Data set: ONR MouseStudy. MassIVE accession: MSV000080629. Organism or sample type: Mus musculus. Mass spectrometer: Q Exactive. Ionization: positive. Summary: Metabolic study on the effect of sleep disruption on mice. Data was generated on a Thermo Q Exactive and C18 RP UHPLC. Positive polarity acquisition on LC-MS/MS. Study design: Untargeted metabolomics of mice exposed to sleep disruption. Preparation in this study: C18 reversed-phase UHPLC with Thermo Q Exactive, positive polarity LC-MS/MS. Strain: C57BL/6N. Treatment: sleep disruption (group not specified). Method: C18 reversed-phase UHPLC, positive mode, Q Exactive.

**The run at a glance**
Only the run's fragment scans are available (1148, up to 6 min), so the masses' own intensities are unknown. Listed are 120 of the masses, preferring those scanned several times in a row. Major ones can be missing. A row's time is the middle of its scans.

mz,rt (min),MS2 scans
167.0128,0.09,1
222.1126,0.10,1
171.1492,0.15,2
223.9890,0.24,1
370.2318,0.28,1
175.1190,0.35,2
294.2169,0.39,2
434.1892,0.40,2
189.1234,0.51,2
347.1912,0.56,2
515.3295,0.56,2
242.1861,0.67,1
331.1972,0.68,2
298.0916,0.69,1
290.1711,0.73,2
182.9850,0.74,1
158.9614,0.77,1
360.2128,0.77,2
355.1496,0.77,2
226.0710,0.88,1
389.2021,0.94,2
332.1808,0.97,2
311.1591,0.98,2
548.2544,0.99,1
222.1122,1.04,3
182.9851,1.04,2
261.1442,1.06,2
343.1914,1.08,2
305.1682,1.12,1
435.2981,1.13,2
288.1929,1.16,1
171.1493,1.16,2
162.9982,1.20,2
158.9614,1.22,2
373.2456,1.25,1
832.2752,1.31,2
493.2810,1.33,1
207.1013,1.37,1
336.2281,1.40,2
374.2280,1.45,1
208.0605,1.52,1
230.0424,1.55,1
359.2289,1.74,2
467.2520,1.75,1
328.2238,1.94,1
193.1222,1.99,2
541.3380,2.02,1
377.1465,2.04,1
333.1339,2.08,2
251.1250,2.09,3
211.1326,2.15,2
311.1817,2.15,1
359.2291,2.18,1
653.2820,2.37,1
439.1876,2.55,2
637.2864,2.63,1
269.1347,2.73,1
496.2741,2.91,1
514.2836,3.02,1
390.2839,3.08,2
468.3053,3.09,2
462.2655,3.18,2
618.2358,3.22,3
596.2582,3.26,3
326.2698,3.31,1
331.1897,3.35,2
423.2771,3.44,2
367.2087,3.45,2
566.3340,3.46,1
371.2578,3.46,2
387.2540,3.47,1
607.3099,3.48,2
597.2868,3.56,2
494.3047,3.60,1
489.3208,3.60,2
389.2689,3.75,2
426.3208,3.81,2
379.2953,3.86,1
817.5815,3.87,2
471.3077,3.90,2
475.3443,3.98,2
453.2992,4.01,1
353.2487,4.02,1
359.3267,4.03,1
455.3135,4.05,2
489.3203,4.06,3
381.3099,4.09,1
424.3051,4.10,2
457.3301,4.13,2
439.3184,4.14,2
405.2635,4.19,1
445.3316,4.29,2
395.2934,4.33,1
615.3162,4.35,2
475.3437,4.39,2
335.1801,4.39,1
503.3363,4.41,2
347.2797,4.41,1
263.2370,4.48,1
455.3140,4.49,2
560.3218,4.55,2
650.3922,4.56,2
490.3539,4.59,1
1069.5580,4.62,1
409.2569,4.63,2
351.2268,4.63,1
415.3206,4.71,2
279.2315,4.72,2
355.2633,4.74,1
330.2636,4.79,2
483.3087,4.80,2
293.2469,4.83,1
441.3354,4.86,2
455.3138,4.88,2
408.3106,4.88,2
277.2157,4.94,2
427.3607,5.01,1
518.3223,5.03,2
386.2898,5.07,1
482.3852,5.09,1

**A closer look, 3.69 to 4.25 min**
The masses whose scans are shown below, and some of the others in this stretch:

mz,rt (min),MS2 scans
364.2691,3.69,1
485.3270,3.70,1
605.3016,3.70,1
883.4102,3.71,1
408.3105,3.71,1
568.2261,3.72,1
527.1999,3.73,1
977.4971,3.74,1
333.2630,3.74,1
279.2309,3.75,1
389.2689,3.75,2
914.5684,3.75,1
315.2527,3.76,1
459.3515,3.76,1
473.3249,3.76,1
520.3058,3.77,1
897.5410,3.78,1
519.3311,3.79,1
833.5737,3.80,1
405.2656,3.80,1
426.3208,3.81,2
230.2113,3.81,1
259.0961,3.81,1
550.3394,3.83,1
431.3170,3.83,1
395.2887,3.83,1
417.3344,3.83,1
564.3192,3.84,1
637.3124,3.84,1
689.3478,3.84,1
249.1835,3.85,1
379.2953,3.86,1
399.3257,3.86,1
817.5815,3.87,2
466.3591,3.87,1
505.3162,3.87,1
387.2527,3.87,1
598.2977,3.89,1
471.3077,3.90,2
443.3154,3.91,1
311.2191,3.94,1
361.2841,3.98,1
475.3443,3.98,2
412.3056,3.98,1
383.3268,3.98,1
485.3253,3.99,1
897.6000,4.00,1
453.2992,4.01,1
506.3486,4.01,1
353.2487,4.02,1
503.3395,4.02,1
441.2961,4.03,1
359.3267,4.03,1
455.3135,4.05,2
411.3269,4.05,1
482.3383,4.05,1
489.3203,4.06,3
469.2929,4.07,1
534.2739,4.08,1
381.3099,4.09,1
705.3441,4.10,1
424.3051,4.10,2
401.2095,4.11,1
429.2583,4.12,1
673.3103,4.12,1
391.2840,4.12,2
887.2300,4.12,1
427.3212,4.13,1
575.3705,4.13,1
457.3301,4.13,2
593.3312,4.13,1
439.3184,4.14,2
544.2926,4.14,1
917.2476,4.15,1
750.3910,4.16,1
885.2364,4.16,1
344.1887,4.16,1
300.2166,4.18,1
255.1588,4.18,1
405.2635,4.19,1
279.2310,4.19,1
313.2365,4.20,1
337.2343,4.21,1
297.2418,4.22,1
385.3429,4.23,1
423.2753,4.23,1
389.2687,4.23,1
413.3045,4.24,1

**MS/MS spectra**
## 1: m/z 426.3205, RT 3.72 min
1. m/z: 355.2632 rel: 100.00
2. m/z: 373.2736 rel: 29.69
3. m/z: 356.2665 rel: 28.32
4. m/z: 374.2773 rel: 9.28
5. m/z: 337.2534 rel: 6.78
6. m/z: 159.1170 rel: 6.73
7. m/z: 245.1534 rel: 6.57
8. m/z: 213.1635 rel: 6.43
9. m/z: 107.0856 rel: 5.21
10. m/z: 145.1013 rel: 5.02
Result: Level 2: cholic acid | C24H40O5 | [M+NH4]+ | CC(CCC(=O)O)C1CCC2C3C(O)CC4CC(O)CCC4(C)C3CC(O)C12C.
Annotated peaks: 373.2736 = C24H37O3+ (loss of 2 H2O + NH3); 355.2632 = C24H35O2+; 337.2534 = C24H33O+; 213.1635 = C16H21+; 159.1170 = C12H15+; 145.1013 = C11H13+; 107.0856 = C8H11+

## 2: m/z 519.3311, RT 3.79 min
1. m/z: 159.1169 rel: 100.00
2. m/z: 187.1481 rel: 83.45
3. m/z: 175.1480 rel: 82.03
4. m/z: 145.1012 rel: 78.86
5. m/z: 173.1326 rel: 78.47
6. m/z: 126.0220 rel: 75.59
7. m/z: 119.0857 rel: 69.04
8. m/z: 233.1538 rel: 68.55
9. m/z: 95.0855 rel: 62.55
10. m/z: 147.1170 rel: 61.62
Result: Ion formula probably C30H47O7+. Estimated probability 0.88.
Annotated peaks: 233.1538 = C15H21O2+; 187.1481 = C14H19+; 175.1480 = C13H19+; 173.1326 = C13H17+; 159.1169 = C12H15+; 147.1170 = C11H15+; 145.1012 = C11H13+; 119.0857 = C9H11+; 95.0855 = C7H11+

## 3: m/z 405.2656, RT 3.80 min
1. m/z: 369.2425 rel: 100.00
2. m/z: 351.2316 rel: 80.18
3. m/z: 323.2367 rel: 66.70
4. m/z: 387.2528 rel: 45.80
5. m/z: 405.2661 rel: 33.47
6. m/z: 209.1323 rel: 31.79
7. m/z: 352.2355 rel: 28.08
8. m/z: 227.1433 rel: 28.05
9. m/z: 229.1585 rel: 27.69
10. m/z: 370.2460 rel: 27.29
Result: Likely formula C24H36O5 ([M+H]+, ion C24H37O5+). Estimated probability 0.92. Class: Steroids and steroid derivatives.
Annotated peaks: 405.2661 = C24H37O5+ precursor; 387.2528 = C24H35O4+ (loss of H2O); 369.2425 = C24H33O3+ (loss of 2 H2O); 351.2316 = C24H31O2+ (loss of 3 H2O); 323.2367 = C23H31O+; 229.1585 = C16H21O+ (loss of C8H16O4); 227.1433 = C16H19O+ (loss of C8H18O4); 209.1323 = C16H17+
Possible structures for C24H36O5 [M+H]+ (probability): 7beta-hydroxy-3,12-dioxo-5beta-cholan-24-oate, CC(CCC(=O)O)C1CCC2C3C(O)CC4CC(=O)CCC4(C)C3CC(=O)C12C (0.10); something else (0.90)

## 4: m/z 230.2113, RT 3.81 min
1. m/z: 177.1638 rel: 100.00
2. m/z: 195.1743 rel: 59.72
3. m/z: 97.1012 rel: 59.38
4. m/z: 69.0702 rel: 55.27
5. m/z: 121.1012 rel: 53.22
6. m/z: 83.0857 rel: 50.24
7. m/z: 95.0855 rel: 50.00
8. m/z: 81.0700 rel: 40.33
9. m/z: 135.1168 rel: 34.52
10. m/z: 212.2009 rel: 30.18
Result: Ion formula C13H28NO2+; adduct and structure open. Estimated probability 0.99.
Annotated peaks: 212.2009 = C13H26NO+ (loss of H2O); 195.1743 = C13H23O+ (loss of H2O + NH3); 177.1638 = C13H21+ (loss of 2 H2O + NH3); 135.1168 = C10H15+; 121.1012 = C9H13+; 97.1012 = C7H13+ (loss of C6H15NO2); 95.0855 = C7H11+; 83.0857 = C6H11+ (loss of C7H17NO2); 81.0700 = C6H9+; 69.0702 = C5H9+ (loss of C8H19NO2)

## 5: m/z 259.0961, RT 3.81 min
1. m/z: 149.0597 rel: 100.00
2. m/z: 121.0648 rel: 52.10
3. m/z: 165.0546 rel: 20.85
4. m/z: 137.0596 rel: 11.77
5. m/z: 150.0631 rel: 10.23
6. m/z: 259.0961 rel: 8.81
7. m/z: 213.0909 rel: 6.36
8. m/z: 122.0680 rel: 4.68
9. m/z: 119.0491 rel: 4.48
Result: [M+H]+ of C15H14O4: O-Desmethylangolensin, CC(C(=O)c1ccc(O)cc1O)c1ccc(O)cc1. Estimated probability 0.97.
Annotated peaks: 259.0961 = C15H15O4+ precursor; 213.0909 = C14H13O2+ (loss of CH2O2); 165.0546 = C9H9O3+ (piece *C(C)C(=O)c1ccc(O)cc1O); 149.0597 = C9H9O2+ (piece *C(=O)C(C)c1ccc(O)cc1); 137.0596 = C8H9O2+ (loss of C7H6O2); 121.0648 = C8H9O+ (piece *C(C)c1ccc(O)cc1); 119.0491 = C8H7O+ (loss of C7H8O3)
Possible structures for C15H14O4 [M+H]+ (probability): O-Desmethylangolensin, CC(C(=O)c1ccc(O)cc1O)c1ccc(O)cc1 (0.97); something else (0.03)

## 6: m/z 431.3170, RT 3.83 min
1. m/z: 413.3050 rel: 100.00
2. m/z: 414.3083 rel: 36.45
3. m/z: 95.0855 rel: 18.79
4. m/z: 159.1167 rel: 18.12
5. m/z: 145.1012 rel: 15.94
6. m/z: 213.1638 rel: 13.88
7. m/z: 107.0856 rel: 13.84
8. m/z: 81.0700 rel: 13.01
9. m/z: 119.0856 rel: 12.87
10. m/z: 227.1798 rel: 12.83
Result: Ion formula C27H43O4+; adduct and structure open. Estimated probability 1.00. Class: Steroids and steroid derivatives.
Annotated peaks: 413.3050 = C27H41O3+ (loss of H2O); 227.1798 = C17H23+; 213.1638 = C16H21+; 159.1167 = C12H15+; 145.1012 = C11H13+; 119.0856 = C9H11+; 107.0856 = C8H11+; 95.0855 = C7H11+; 81.0700 = C6H9+

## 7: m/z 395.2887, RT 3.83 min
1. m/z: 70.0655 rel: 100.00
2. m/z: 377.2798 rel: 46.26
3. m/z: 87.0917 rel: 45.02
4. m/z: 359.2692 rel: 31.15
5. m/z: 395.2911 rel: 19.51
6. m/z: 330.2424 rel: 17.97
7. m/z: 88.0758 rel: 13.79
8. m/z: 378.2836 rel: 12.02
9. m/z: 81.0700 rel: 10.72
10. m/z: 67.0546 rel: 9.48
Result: Likely formula C22H38N2O4 ([M+H]+, ion C22H39N2O4+). Estimated probability 0.84.
Annotated peaks: 395.2911 = C22H39N2O4+ precursor; 377.2798 = C22H37N2O3+ (loss of H2O); 359.2692 = C22H35N2O2+ (loss of 2 H2O); 330.2424 = C21H32NO2+; 88.0758 = C4H10NO+; 87.0917 = C4H11N2+; 81.0700 = C6H9+; 70.0655 = C4H8N+; 67.0546 = C5H7+

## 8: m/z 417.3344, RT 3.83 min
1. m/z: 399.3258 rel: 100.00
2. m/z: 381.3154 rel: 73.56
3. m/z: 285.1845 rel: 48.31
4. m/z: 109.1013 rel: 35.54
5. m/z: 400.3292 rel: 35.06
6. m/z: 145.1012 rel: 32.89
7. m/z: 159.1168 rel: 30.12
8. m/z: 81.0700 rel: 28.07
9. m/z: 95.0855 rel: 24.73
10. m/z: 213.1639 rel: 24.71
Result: Ion formula C27H45O3+; adduct and structure open. Estimated probability 1.00. Class: Steroids and steroid derivatives.
Annotated peaks: 399.3258 = C27H43O2+ (loss of H2O); 381.3154 = C27H41O+ (loss of 2 H2O); 213.1639 = C16H21+; 159.1168 = C12H15+; 145.1012 = C11H13+; 109.1013 = C8H13+; 95.0855 = C7H11+; 81.0700 = C6H9+

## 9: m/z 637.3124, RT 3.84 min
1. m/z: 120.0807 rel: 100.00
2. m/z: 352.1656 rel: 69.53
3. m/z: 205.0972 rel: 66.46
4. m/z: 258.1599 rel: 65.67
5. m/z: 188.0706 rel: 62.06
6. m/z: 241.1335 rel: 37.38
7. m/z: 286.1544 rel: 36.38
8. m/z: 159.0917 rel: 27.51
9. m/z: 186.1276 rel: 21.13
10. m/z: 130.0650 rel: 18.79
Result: Likely formula C36H40N6O5 ([M+H]+, ion C36H41N6O5+). Estimated probability 0.99. Class: Polypeptides.
Annotated peaks: 352.1656 = C20H22N3O3+; 286.1544 = C16H20N3O2+; 258.1599 = C15H20N3O+; 241.1335 = C15H17N2O+; 205.0972 = C11H13N2O2+; 188.0706 = C11H10NO2+; 186.1276 = C13H16N+; 159.0917 = C10H11N2+; 130.0650 = C9H8N+; 120.0807 = C8H10N+
Possible structures for C36H40N6O5 [M+H]+ (probability): CC(C)C(NC(=O)C(N)Cc1c[nH]c2ccccc12)C(=O)NC(Cc1ccccc1)C(=O)NC(Cc1c[nH]c2ccccc12)C(=O)O (in silico) (0.12); CC(C)C(N)C(=O)NC(Cc1c[nH]c2ccccc12)C(=O)NC(Cc1ccccc1)C(=O)NC(Cc1c[nH]c2ccccc12)C(=O)O (in silico) (0.04); something else (0.84)

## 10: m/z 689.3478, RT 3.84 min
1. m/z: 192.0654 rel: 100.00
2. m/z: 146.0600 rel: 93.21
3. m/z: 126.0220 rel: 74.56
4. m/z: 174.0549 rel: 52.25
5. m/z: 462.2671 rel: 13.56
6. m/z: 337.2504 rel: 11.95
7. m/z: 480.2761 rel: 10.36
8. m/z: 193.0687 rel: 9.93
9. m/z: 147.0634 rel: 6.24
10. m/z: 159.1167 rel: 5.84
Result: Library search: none. No formula scored well. Small ions: 159.1167 C12H15+.

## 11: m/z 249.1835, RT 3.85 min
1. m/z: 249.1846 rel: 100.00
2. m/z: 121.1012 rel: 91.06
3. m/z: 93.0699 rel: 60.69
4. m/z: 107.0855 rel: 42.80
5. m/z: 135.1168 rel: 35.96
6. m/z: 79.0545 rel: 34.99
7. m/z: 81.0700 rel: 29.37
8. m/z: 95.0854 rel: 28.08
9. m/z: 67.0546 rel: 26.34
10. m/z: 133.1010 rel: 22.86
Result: Ion formula C16H25O2+; adduct and structure open. Estimated probability 1.00.
Annotated peaks: 249.1846 = C16H25O2+ precursor; 135.1168 = C10H15+ (loss of C6H10O2); 121.1012 = C9H13+ (loss of C7H12O2); 107.0855 = C8H11+ (loss of C8H14O2); 95.0854 = C7H11+ (loss of C9H14O2); 93.0699 = C7H9+ (loss of C9H16O2); 81.0700 = C6H9+ (loss of C10H16O2); 79.0545 = C6H7+ (loss of C10H18O2); 67.0546 = C5H7+ (loss of C11H18O2)

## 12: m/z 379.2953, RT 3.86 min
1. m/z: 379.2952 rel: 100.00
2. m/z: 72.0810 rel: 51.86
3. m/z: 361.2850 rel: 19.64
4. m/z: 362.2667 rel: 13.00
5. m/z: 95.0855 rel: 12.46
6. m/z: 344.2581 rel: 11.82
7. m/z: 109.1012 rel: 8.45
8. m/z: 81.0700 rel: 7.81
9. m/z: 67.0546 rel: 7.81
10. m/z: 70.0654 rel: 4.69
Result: Likely formula C22H38N2O3 ([M+H]+, ion C22H39N2O3+). Estimated probability 0.84.
Annotated peaks: 379.2952 = C22H39N2O3+ precursor; 362.2667 = C22H36NO3+ (loss of NH3); 361.2850 = C22H37N2O2+ (loss of H2O); 344.2581 = C22H34NO2+ (loss of H2O + NH3); 109.1012 = C8H13+; 95.0855 = C7H11+; 81.0700 = C6H9+; 72.0810 = C4H10N+; 70.0654 = C4H8N+; 67.0546 = C5H7+

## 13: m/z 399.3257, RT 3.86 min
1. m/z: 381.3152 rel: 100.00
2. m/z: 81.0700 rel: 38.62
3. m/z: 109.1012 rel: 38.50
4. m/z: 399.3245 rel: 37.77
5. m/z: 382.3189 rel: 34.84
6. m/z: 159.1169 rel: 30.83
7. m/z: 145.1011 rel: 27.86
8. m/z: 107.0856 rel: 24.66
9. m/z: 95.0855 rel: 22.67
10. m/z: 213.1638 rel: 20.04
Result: Ion formula C27H43O2+; adduct and structure open. Estimated probability 0.99. Class: Steroids and steroid derivatives.
Annotated peaks: 399.3245 = C27H43O2+ precursor; 381.3152 = C27H41O+ (loss of H2O); 213.1638 = C16H21+ (loss of C11H22O2); 159.1169 = C12H15+; 145.1011 = C11H13+; 109.1012 = C8H13+; 107.0856 = C8H11+; 95.0855 = C7H11+; 81.0700 = C6H9+

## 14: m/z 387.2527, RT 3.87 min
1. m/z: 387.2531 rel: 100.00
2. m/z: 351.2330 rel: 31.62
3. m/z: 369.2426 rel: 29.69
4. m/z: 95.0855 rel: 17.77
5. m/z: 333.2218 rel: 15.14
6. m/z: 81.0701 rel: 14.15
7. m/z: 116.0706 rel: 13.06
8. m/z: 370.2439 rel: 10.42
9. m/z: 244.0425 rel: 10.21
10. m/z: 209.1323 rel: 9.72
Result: Appears at about the same time as scan 3, and together they fit one molecule, C24H36O5, as [M+H]+ there and [M+H-H2O]+ here. From this scan alone: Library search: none. No formula scored well. Neutral losses: H2O to 369.2426, 2 H2O to 351.2330, 3 H2O to 333.2218. Small ions: 116.0706 C5H10NO2+, 95.0855 C7H11+, 81.0701 C6H9+.

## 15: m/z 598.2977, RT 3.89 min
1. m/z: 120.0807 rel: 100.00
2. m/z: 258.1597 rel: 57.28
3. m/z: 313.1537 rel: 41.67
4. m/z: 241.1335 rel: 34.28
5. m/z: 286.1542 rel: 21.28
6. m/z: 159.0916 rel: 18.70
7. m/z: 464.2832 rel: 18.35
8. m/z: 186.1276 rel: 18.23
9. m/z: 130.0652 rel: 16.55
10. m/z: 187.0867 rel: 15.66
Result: Ion formula probably C29H40N7O7+. Estimated probability 0.52.
Annotated peaks: 313.1537 = C18H21N2O3+; 286.1542 = C16H20N3O2+; 258.1597 = C15H20N3O+; 241.1335 = C15H17N2O+; 187.0867 = C11H11N2O+; 186.1276 = C13H16N+; 159.0916 = C10H11N2+; 130.0652 = C9H8N+; 120.0807 = C8H10N+

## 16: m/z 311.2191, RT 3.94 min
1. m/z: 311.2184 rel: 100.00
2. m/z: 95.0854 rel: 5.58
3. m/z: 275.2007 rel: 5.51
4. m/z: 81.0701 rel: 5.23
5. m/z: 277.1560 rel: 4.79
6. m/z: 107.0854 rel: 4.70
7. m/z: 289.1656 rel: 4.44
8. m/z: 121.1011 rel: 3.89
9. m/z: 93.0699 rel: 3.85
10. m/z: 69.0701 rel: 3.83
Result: Likely formula C16H32O4 ([M+Na]+, ion C16H32NaO4+). Estimated probability 0.77. Class: Fatty Acyls.
Annotated peaks: 311.2184 = C16H32NaO4+ precursor; 121.1011 = C9H13+; 107.0854 = C8H11+; 95.0854 = C7H11+; 93.0699 = C7H9+; 81.0701 = C6H9+; 69.0701 = C5H9+

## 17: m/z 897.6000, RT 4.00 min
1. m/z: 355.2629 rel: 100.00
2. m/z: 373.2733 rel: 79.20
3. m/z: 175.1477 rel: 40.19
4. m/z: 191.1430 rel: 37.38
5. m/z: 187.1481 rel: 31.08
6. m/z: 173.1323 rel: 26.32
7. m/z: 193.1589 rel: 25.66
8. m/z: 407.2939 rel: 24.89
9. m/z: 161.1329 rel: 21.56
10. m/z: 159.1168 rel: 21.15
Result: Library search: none. No formula scored well. Small ions: 173.1323 C13H17+, 161.1329 C12H17+, 159.1168 C12H15+.

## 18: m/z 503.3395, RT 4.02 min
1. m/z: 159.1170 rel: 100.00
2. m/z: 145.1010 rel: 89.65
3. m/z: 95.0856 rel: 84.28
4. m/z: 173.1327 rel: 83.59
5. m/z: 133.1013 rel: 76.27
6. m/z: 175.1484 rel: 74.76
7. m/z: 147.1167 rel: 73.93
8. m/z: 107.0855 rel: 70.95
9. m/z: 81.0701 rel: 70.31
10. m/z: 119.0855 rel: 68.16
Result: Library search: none. No formula scored well. Small ions: 173.1327 C13H17+, 159.1170 C12H15+, 147.1167 C11H15+, 145.1010 C11H13+, 119.0855 C9H11+, 107.0855 C8H11+, 95.0856 C7H11+, 81.0701 C6H9+.

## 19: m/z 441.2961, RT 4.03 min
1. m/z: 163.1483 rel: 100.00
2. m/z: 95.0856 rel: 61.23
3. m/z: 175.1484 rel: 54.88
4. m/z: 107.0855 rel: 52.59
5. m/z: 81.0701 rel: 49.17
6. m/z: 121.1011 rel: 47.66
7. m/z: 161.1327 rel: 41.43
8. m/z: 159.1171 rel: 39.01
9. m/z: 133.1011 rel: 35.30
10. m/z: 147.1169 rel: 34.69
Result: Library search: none. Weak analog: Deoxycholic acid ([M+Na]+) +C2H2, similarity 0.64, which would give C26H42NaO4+. Candidate ion formulas, none certain: C23H41N2O6+, score 0.25. Small ions: 163.1483 C12H19+, 161.1327 C12H17+, 159.1171 C12H15+, 147.1169 C11H15+, 121.1011 C9H13+, 107.0855 C8H11+, 95.0856 C7H11+, 81.0701 C6H9+.

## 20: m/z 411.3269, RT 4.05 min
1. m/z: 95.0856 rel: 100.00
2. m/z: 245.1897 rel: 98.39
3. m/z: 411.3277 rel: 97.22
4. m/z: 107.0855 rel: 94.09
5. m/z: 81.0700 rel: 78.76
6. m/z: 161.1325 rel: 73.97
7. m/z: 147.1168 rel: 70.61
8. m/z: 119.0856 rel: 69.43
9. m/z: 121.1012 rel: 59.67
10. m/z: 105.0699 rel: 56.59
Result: Ion formula C28H43O2+; adduct and structure open. Estimated probability 0.99.
Annotated peaks: 411.3277 = C28H43O2+ precursor; 245.1897 = C17H25O+ (loss of C11H18O); 161.1325 = C12H17+; 147.1168 = C11H15+; 121.1012 = C9H13+; 119.0856 = C9H11+; 107.0855 = C8H11+; 105.0699 = C8H9+; 95.0856 = C7H11+; 81.0700 = C6H9+

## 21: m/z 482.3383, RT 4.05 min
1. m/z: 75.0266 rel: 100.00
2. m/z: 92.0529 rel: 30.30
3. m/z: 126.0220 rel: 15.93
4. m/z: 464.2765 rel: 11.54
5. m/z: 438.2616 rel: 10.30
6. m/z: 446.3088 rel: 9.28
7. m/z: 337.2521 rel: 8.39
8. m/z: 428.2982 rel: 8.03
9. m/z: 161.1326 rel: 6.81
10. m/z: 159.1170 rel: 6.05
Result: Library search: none. No formula scored well. Small ions: 161.1326 C12H17+, 159.1170 C12H15+.

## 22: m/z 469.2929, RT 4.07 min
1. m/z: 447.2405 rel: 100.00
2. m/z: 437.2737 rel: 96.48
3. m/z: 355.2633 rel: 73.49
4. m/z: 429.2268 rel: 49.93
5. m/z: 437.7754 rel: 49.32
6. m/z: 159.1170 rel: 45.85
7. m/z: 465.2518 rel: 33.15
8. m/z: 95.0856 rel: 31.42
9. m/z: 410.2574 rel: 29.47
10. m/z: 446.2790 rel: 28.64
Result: Ion formula probably C29H41O5+. A better scan would help confirm this. Some main peaks are unassigned, so the spectrum may be mixed.

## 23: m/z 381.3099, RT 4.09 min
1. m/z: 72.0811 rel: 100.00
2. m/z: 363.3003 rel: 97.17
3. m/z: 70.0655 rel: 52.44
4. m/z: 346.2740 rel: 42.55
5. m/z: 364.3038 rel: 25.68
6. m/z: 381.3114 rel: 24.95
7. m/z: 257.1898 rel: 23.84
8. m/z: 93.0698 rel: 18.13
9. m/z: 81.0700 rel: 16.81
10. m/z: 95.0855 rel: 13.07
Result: Likely formula C22H40N2O3 ([M+H]+, ion C22H41N2O3+). Estimated probability 0.89.
Annotated peaks: 381.3114 = C22H41N2O3+ precursor; 363.3003 = C22H39N2O2+ (loss of H2O); 346.2740 = C22H36NO2+ (loss of H2O + NH3); 95.0855 = C7H11+; 93.0698 = C7H9+; 81.0700 = C6H9+; 72.0811 = C4H10N+; 70.0655 = C4H8N+
Possible structures for C22H40N2O3 [M+H]+ (probability): CCCCCC(O)C=CC1CCC(=O)C1CCCCC(=O)NCCCCN (in silico) (0.10); something else (0.90)

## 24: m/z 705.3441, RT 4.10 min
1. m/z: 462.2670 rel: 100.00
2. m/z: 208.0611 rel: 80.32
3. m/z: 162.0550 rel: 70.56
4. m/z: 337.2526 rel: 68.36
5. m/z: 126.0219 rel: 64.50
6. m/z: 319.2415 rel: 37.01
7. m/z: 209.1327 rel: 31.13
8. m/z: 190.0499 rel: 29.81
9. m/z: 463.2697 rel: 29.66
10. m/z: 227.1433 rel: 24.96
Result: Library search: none. No formula scored well.

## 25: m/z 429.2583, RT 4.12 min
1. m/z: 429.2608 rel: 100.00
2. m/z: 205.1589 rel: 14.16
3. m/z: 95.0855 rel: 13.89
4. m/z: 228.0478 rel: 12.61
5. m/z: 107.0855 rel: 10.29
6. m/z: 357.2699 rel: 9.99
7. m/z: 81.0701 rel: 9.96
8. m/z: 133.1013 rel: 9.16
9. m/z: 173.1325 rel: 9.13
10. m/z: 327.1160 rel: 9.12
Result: Likely formula C24H38O5 ([M+Na]+, ion C24H38NaO5+). A better scan would help confirm this. Estimated probability 0.77.
Annotated peaks: 429.2608 = C24H38NaO5+ precursor; 205.1589 = C14H21O+; 173.1325 = C13H17+; 107.0855 = C8H11+; 95.0855 = C7H11+; 81.0701 = C6H9+
Possible structures for C24H38O5 [M+Na]+ (probability): 3-Dehydrocholic acid, CC(CCC(=O)O)C1CCC2C3C(O)CC4CC(=O)CCC4(C)C3CC(O)C12C (0.10); Alfaprostol, COC(=O)CCCC=CCC1C(O)CC(O)C1C#CC(O)CCC1CCCCC1 (0.08); 3alpha,6beta,7beta-Trihydroxy-5beta-chol-22-en-24-oic Acid, CC(C=CC(=O)O)C1CCC2C3C(O)C(O)C4CC(O)CCC4(C)C3CCC12C (0.03); something else (0.79)

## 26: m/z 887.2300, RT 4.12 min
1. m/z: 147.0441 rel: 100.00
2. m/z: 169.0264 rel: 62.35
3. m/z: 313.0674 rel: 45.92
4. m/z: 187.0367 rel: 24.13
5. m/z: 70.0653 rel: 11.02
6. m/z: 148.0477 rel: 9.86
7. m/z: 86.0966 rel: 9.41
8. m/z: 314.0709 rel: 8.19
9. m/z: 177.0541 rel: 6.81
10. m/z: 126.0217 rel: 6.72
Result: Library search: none. No formula scored well. Small ions: 86.0966 C5H12N+, 70.0653 C4H8N+.

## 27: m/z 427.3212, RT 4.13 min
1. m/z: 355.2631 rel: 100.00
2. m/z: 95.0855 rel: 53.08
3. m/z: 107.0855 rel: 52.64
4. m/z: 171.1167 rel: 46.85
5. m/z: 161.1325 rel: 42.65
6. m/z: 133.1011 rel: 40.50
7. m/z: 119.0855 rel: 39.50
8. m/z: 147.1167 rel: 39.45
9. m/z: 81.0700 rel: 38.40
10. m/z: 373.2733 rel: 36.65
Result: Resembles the [M+H-H2O]+ spectrum of 9-acetyl-17-hydroxy-10,14-dimethyl-20-oxahexacyclo[11.9.0.0<2,10>.0<4,9>.0<14, 19>.0<19,21>]docosane (CC(=O)C12CCCCC1CC1C3CC4OC45CC(O)CCC5(C)C3CCC12C, m/z 369.2788); the precursor differs by +C3H6O. Ion formula C28H43O3+. The formula is firmer than the structure.
Annotated peaks: 171.1167 = C13H15+; 161.1325 = C12H17+; 147.1167 = C11H15+; 119.0855 = C9H11+; 107.0855 = C8H11+; 95.0855 = C7H11+; 81.0700 = C6H9+

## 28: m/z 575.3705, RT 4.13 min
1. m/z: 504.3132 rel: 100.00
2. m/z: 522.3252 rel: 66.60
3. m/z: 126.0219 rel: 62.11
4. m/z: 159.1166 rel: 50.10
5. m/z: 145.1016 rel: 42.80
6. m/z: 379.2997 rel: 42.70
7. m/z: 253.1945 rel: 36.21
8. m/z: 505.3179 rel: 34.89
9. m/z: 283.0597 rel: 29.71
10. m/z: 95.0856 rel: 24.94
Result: Tentatively CC(CCCC(C)C1CCC2C3C(O)CC4CC(O)CCC4(C)C3CC(O)C12C)C(=O)NCCS(=O)(=O)O or a related isomer (C29H51NO7S, [M+NH4]+). Estimated probability 0.52.
Annotated peaks: 522.3252 = C29H48NO5S+ (loss of 2 H2O + NH3); 504.3132 = C29H46NO4S+; 253.1945 = C19H25+; 159.1166 = C12H15+; 145.1016 = C11H13+; 126.0219 = C2H8NO3S+; 95.0856 = C7H11+
Possible structures for C29H51NO7S [M+NH4]+ (probability): CC(CCCC(C)C1CCC2C3C(O)CC4CC(O)CCC4(C)C3CC(O)C12C)C(=O)NCCS(=O)(=O)O (0.27); CC(CCCC(C)C1CCC2C3C(O)CC4CC(O)CC(O)C4(C)C3CCC12C)C(=O)NCCS(=O)(=O)O (0.03); something else (0.70)

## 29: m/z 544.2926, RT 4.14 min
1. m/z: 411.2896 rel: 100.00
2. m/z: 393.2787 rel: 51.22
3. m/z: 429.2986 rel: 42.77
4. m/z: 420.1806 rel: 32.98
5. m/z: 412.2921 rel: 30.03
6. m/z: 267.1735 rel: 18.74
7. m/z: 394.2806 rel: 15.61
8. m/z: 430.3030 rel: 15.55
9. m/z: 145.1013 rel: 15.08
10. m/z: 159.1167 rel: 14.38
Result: Likely formula C27H42O8S ([M+NH4]+, ion C27H46NO8S+).

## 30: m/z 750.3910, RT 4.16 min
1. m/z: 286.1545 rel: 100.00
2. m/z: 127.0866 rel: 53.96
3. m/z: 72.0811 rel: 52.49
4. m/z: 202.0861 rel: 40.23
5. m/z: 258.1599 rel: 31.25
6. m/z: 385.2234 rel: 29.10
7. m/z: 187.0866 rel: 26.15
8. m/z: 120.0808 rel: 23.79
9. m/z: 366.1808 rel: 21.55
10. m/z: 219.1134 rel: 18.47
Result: Ion formula C42H52N7O6+; adduct and structure open. Estimated probability 0.98. Class: Polypeptides.
Annotated peaks: 385.2234 = C21H29N4O3+; 366.1808 = C21H24N3O3+; 286.1545 = C16H20N3O2+; 258.1599 = C15H20N3O+; 219.1134 = C12H15N2O2+; 202.0861 = C12H12NO2+; 187.0866 = C11H11N2O+; 127.0866 = C6H11N2O+; 120.0808 = C8H10N+; 72.0811 = C4H10N+

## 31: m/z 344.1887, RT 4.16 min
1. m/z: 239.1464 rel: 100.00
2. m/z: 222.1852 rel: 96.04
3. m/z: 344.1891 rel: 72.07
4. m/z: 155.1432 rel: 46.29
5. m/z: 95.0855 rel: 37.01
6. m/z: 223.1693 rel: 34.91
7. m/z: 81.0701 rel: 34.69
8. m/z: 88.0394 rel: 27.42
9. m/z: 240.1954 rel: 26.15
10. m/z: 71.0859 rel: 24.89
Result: Likely formula C17H29NO4S ([M+H]+, ion C17H30NO4S+). Estimated probability 0.77.
Annotated peaks: 344.1891 = C17H30NO4S+ precursor; 240.1954 = C14H26NO2+ (loss of C3H4O2S); 239.1464 = C14H23OS+ (loss of C3H7NO3); 223.1693 = C14H23O2+ (loss of C3H7NO2S); 222.1852 = C14H24NO+ (loss of C3H6O3S); 155.1432 = C10H19O+ (loss of C7H11NO3S); 95.0855 = C7H11+; 88.0394 = C3H6NO2+; 81.0701 = C6H9+; 71.0859 = C5H11+

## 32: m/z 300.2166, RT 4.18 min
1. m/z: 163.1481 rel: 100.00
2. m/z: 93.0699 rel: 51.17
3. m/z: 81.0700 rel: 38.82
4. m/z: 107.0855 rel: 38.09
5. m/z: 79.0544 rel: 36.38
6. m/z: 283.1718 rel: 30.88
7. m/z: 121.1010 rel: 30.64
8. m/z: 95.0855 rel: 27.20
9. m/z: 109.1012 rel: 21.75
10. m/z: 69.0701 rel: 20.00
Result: Likely formula C16H26O4 ([M+NH4]+, ion C16H30NO4+). Estimated probability 0.99.
Annotated peaks: 163.1481 = C12H19+ (loss of C4H11NO4); 121.1010 = C9H13+ (loss of C7H17NO4); 109.1012 = C8H13+ (loss of C8H17NO4); 107.0855 = C8H11+ (loss of C8H19NO4); 95.0855 = C7H11+; 93.0699 = C7H9+; 81.0700 = C6H9+; 79.0544 = C6H7+; 69.0701 = C5H9+

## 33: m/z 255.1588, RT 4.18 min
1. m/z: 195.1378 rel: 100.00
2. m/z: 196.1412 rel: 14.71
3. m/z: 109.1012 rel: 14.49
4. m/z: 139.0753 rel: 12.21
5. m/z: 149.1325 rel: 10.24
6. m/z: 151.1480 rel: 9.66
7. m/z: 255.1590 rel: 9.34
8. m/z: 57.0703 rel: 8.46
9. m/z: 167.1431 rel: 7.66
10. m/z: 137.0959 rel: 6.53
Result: Likely formula C14H22O4 ([M+H]+, ion C14H23O4+). Estimated probability 0.90.
Annotated peaks: 255.1590 = C14H23O4+ precursor; 195.1378 = C12H19O2+ (loss of C2H4O2); 167.1431 = C11H19O+ (loss of C3H4O3); 151.1480 = C11H19+ (loss of C3H4O4); 149.1325 = C11H17+ (loss of C3H6O4); 139.0753 = C8H11O2+ (loss of C6H12O2); 137.0959 = C9H13O+ (loss of C5H10O3); 109.1012 = C8H13+ (loss of C6H10O4); 57.0703 = C4H9+ (loss of C10H14O4)

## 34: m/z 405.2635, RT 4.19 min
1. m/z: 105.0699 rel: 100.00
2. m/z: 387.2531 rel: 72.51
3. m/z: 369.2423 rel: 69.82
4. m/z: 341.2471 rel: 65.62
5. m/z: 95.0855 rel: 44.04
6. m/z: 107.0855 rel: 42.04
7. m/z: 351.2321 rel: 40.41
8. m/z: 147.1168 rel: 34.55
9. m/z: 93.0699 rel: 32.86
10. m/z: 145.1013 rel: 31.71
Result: Ion formula C24H37O5+; adduct and structure open. Estimated probability 1.00. Class: Steroids and steroid derivatives.
Annotated peaks: 387.2531 = C24H35O4+ (loss of H2O); 369.2423 = C24H33O3+ (loss of 2 H2O); 351.2321 = C24H31O2+ (loss of 3 H2O); 341.2471 = C23H33O2+ (loss of CH2O2 + H2O); 147.1168 = C11H15+; 145.1013 = C11H13+; 107.0855 = C8H11+; 105.0699 = C8H9+; 95.0855 = C7H11+; 93.0699 = C7H9+

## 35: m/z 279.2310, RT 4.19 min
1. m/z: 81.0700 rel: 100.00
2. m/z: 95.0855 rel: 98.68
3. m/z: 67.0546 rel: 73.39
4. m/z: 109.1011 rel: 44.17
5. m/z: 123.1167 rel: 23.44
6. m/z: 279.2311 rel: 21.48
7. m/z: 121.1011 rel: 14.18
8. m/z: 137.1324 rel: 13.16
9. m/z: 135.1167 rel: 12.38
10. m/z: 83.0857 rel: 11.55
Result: Ion formula C18H31O2+; adduct and structure open. Estimated probability 1.00. Class: Fatty Acyls.
Annotated peaks: 279.2311 = C18H31O2+ precursor; 137.1324 = C10H17+ (loss of C8H14O2); 135.1167 = C10H15+ (loss of C8H16O2); 123.1167 = C9H15+ (loss of C9H16O2); 121.1011 = C9H13+ (loss of C9H18O2); 109.1011 = C8H13+ (loss of C10H18O2); 95.0855 = C7H11+ (loss of C11H20O2); 83.0857 = C6H11+ (loss of C12H20O2); 81.0700 = C6H9+ (loss of C12H22O2); 67.0546 = C5H7+

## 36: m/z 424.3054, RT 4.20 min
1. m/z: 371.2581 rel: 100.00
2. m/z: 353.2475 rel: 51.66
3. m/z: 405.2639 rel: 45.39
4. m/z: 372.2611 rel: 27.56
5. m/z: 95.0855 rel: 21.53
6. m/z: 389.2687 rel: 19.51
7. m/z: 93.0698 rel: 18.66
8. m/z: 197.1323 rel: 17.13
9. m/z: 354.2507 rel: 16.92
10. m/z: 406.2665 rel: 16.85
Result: Appears at about the same time as scan 25, and the two masses fit one molecule, C24H38O5, as [M+Na]+ there and [M+NH4]+ here. [M+NH4]+ of C24H38O5; probably 3-alpha-7-beta-12-keto, CC(CCC(=O)O)C1CCC2C3C(O)CC4CC(O)CCC4(C)C3CC(=O)C12C or a near isomer. Estimated probability 0.83.
Annotated peaks: 389.2687 = C24H37O4+ (loss of H2O + NH3); 371.2581 = C24H35O3+ (loss of 2 H2O + NH3); 353.2475 = C24H33O2+; 197.1323 = C15H17+; 95.0855 = C7H11+; 93.0698 = C7H9+
Possible structures for C24H38O5 [M+NH4]+ (probability): 3-alpha-7-beta-12-keto, CC(CCC(=O)O)C1CCC2C3C(O)CC4CC(O)CCC4(C)C3CC(=O)C12C (0.39); 3alpha,9alpha-Dihydroxy-11-oxo-5beta-cholan-24-oic Acid, CC(CCC(=O)O)C1CCC2C3CCC4CC(O)CCC4(C)C3(O)C(=O)CC12C (0.10); CC(CCC(=O)O)C1CCC2C3C(O)CC4CC(O)CCC4(C)C3C(=O)CC12C (0.04); CC(CCC(=O)O)C1CCC2C3OC(=O)CC4CC(O)CCC4(C)C3CCC12C (0.03); 3alpha,12beta-Dihydroxy-11-oxo-5beta-cholan-24-oic Acid, CC(CCC(=O)O)C1CCC2C3CCC4CC(O)CCC4(C)C3C(=O)C(O)C12C (0.03); something else (0.41)

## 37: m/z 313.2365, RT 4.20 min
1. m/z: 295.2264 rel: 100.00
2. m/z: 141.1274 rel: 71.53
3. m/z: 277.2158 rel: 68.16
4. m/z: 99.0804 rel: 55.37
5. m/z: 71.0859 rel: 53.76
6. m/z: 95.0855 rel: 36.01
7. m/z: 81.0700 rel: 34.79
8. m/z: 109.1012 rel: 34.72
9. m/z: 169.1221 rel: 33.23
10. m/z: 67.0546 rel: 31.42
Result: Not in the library, but it fragments like FA 18:2;O offset by +15.9949 = +O. So [M+H]+ of C18H32O4. The link is tentative.
Annotated peaks: 295.2264 = C18H31O3+ (loss of H2O); 277.2158 = C18H29O2+ (loss of 2 H2O); 169.1221 = C10H17O2+ (loss of C8H16O2); 109.1012 = C8H13+; 99.0804 = C6H11O+; 95.0855 = C7H11+; 81.0700 = C6H9+; 71.0859 = C5H11+; 67.0546 = C5H7+

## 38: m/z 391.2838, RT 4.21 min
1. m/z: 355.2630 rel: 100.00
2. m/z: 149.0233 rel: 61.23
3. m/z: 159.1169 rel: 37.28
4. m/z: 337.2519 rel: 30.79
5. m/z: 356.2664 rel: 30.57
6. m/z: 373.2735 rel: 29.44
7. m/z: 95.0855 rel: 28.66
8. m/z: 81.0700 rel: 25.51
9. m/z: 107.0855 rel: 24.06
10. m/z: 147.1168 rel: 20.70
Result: Ion formula C24H39O4+; adduct and structure open. Estimated probability 1.00. Class: Steroids and steroid derivatives.
Annotated peaks: 373.2735 = C24H37O3+ (loss of H2O); 355.2630 = C24H35O2+ (loss of 2 H2O); 337.2519 = C24H33O+ (loss of 3 H2O); 159.1169 = C12H15+; 149.0233 = C8H5O3+; 147.1168 = C11H15+; 107.0855 = C8H11+; 95.0855 = C7H11+; 81.0700 = C6H9+

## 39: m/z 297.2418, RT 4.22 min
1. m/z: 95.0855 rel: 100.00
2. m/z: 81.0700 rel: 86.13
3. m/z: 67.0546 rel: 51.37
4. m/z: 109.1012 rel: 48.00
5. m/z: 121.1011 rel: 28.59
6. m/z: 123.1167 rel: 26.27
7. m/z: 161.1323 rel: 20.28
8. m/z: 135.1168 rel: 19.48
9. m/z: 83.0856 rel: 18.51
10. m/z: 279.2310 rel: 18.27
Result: A weak lead: FA 18:1;O2, C18H34O4, [M+H-H2O]+. Estimated probability 0.55.
Annotated peaks: 279.2310 = C18H31O2+ (loss of H2O); 161.1323 = C12H17+; 135.1168 = C10H15+ (loss of C8H18O3); 123.1167 = C9H15+ (loss of C9H18O3); 121.1011 = C9H13+ (loss of C9H20O3); 109.1012 = C8H13+ (loss of C10H20O3); 95.0855 = C7H11+; 83.0856 = C6H11+; 81.0700 = C6H9+; 67.0546 = C5H7+

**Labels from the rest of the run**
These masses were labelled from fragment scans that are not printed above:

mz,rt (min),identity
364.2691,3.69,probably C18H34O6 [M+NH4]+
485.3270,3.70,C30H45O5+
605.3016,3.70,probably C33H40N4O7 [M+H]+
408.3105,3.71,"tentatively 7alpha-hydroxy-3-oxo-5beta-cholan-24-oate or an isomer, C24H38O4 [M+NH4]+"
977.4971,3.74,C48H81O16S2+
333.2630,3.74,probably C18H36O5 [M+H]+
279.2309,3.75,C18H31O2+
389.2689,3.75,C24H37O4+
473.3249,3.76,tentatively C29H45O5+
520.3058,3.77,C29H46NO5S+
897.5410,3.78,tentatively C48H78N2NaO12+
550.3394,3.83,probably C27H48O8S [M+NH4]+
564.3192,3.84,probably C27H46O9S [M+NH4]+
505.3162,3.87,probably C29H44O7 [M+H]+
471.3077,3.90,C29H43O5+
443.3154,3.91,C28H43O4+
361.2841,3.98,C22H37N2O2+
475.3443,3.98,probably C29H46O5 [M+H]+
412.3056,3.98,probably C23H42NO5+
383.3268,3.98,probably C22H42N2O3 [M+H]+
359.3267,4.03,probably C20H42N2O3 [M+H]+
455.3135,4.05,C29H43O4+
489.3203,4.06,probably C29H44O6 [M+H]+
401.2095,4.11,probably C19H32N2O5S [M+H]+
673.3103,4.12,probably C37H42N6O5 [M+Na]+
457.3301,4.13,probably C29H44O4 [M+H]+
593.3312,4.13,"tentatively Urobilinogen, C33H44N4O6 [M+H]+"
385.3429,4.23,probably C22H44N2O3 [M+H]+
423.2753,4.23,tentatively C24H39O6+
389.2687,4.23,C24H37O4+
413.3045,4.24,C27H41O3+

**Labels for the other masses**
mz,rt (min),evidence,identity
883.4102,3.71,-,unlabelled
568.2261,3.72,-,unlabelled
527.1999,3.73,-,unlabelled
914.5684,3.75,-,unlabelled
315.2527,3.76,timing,probably [M+H-H2O]+ of the molecule that gives 333.2630 (C18H36O5)
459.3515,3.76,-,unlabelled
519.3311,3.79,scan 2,tentatively C30H47O7+
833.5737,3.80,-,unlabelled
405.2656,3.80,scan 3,probably C24H36O5 [M+H]+
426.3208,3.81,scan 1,"putatively cholic acid, C24H40O5 [M+NH4]+"
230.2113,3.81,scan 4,C13H28NO2+
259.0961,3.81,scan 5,"O-Desmethylangolensin, C15H14O4 [M+H]+"
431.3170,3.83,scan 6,C27H43O4+
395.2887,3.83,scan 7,probably C22H38N2O4 [M+H]+
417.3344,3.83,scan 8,C27H45O3+
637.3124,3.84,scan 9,probably C36H40N6O5 [M+H]+
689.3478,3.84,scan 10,unlabelled
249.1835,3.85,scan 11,C16H25O2+
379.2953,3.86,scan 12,probably C22H38N2O3 [M+H]+
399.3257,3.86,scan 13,C27H43O2+
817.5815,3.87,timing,probably [2M+H]+ of the molecule that gives 426.3208 (putatively cholic acid)
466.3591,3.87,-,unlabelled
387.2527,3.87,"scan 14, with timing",probably [M+H-H2O]+ of the molecule that gives 405.2656 (C24H36O5)
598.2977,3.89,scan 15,tentatively C29H40N7O7+
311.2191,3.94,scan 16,probably C16H32O4 [M+Na]+
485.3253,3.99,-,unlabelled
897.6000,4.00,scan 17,unlabelled
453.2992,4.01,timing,probably [M+H-2H2O]+ of the molecule that gives 489.3203 (C29H44O6)
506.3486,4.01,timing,probably [M+NH4]+ of the molecule that gives 489.3203 (C29H44O6)
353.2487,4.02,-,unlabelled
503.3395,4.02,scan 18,unlabelled
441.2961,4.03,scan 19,unlabelled
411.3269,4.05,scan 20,C28H43O2+
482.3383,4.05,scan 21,unlabelled
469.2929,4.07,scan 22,tentatively C29H41O5+ (the spectrum may be mixed)
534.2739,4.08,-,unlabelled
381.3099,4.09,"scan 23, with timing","probably C22H40N2O3 [M+H]+, though it may just be [M+Na]+ of the molecule that gives 359.3267 (C20H42N2O3)"
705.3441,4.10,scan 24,unlabelled
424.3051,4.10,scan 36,"likely 3-alpha-7-beta-12-keto or an isomer, C24H38O5 [M+NH4]+"
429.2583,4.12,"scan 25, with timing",probably [M+Na]+ of the molecule that gives 424.3051 (likely 3-alpha-7-beta-12-keto or an isomer)
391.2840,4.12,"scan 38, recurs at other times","C24H39O4+ (perhaps background, or a peak's tail)"
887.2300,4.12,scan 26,unlabelled
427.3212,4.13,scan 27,C28H43O3+
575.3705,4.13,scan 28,"tentatively CC(CCCC(C)C1CCC2C3C(O)CC4CC(O)CCC4(C)C3CC(O)C12C)C(=O)NCCS(=O)(=O)O or an isomer, C29H51NO7S [M+NH4]+"
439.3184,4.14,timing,probably [M+H-H2O]+ of the molecule that gives 457.3301 (C29H44O4)
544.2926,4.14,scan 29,probably C27H42O8S [M+NH4]+
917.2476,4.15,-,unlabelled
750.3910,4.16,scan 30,C42H52N7O6+
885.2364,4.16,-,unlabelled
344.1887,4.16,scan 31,probably C17H29NO4S [M+H]+
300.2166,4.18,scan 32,probably C16H26O4 [M+NH4]+
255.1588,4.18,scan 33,probably C14H22O4 [M+H]+
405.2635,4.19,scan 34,C24H37O5+
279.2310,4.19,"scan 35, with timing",probably [M+H-2H2O]+ of the molecule that gives 297.2418 (tentatively FA 18:1;O2)
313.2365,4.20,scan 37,probably C18H32O4 [M+H]+
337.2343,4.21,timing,probably [M+Na]+ of the molecule that gives 297.2418 (tentatively FA 18:1;O2)
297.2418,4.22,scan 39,"tentatively FA 18:1;O2, C18H34O4 [M+H-H2O]+"

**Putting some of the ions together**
- At 3.74 min, 2 masses probably come from one molecule, C18H36O5: 333.2630 [M+H]+ and 315.2527 [M+H-H2O]+.
- At 3.80 min, 2 masses probably come from one molecule, C24H36O5: 405.2656 [M+H]+ and 387.2527 [M+H-H2O]+.
- At 3.81 min, 2 masses probably come from one molecule, putatively cholic acid (C24H40O5): 426.3208 [M+NH4]+ and 817.5815 [2M+H]+.
- At 4.06 min, 3 masses probably come from one molecule, C29H44O6: 489.3203 [M+H]+, 506.3486 [M+NH4]+ and 453.2992 [M+H-2H2O]+.
- At 4.10 min, 2 masses probably come from one molecule, likely 3-alpha-7-beta-12-keto or an isomer (C24H38O5): 424.3051 [M+NH4]+ and 429.2583 [M+Na]+.
- At 4.13 min, 2 masses probably come from one molecule, C29H44O4: 457.3301 [M+H]+ and 439.3184 [M+H-H2O]+.
- At 4.22 min, 3 masses probably come from one molecule, tentatively FA 18:1;O2 (C18H34O4): 297.2418 [M+H-H2O]+, 337.2343 [M+Na]+ and 279.2310 [M+H-2H2O]+.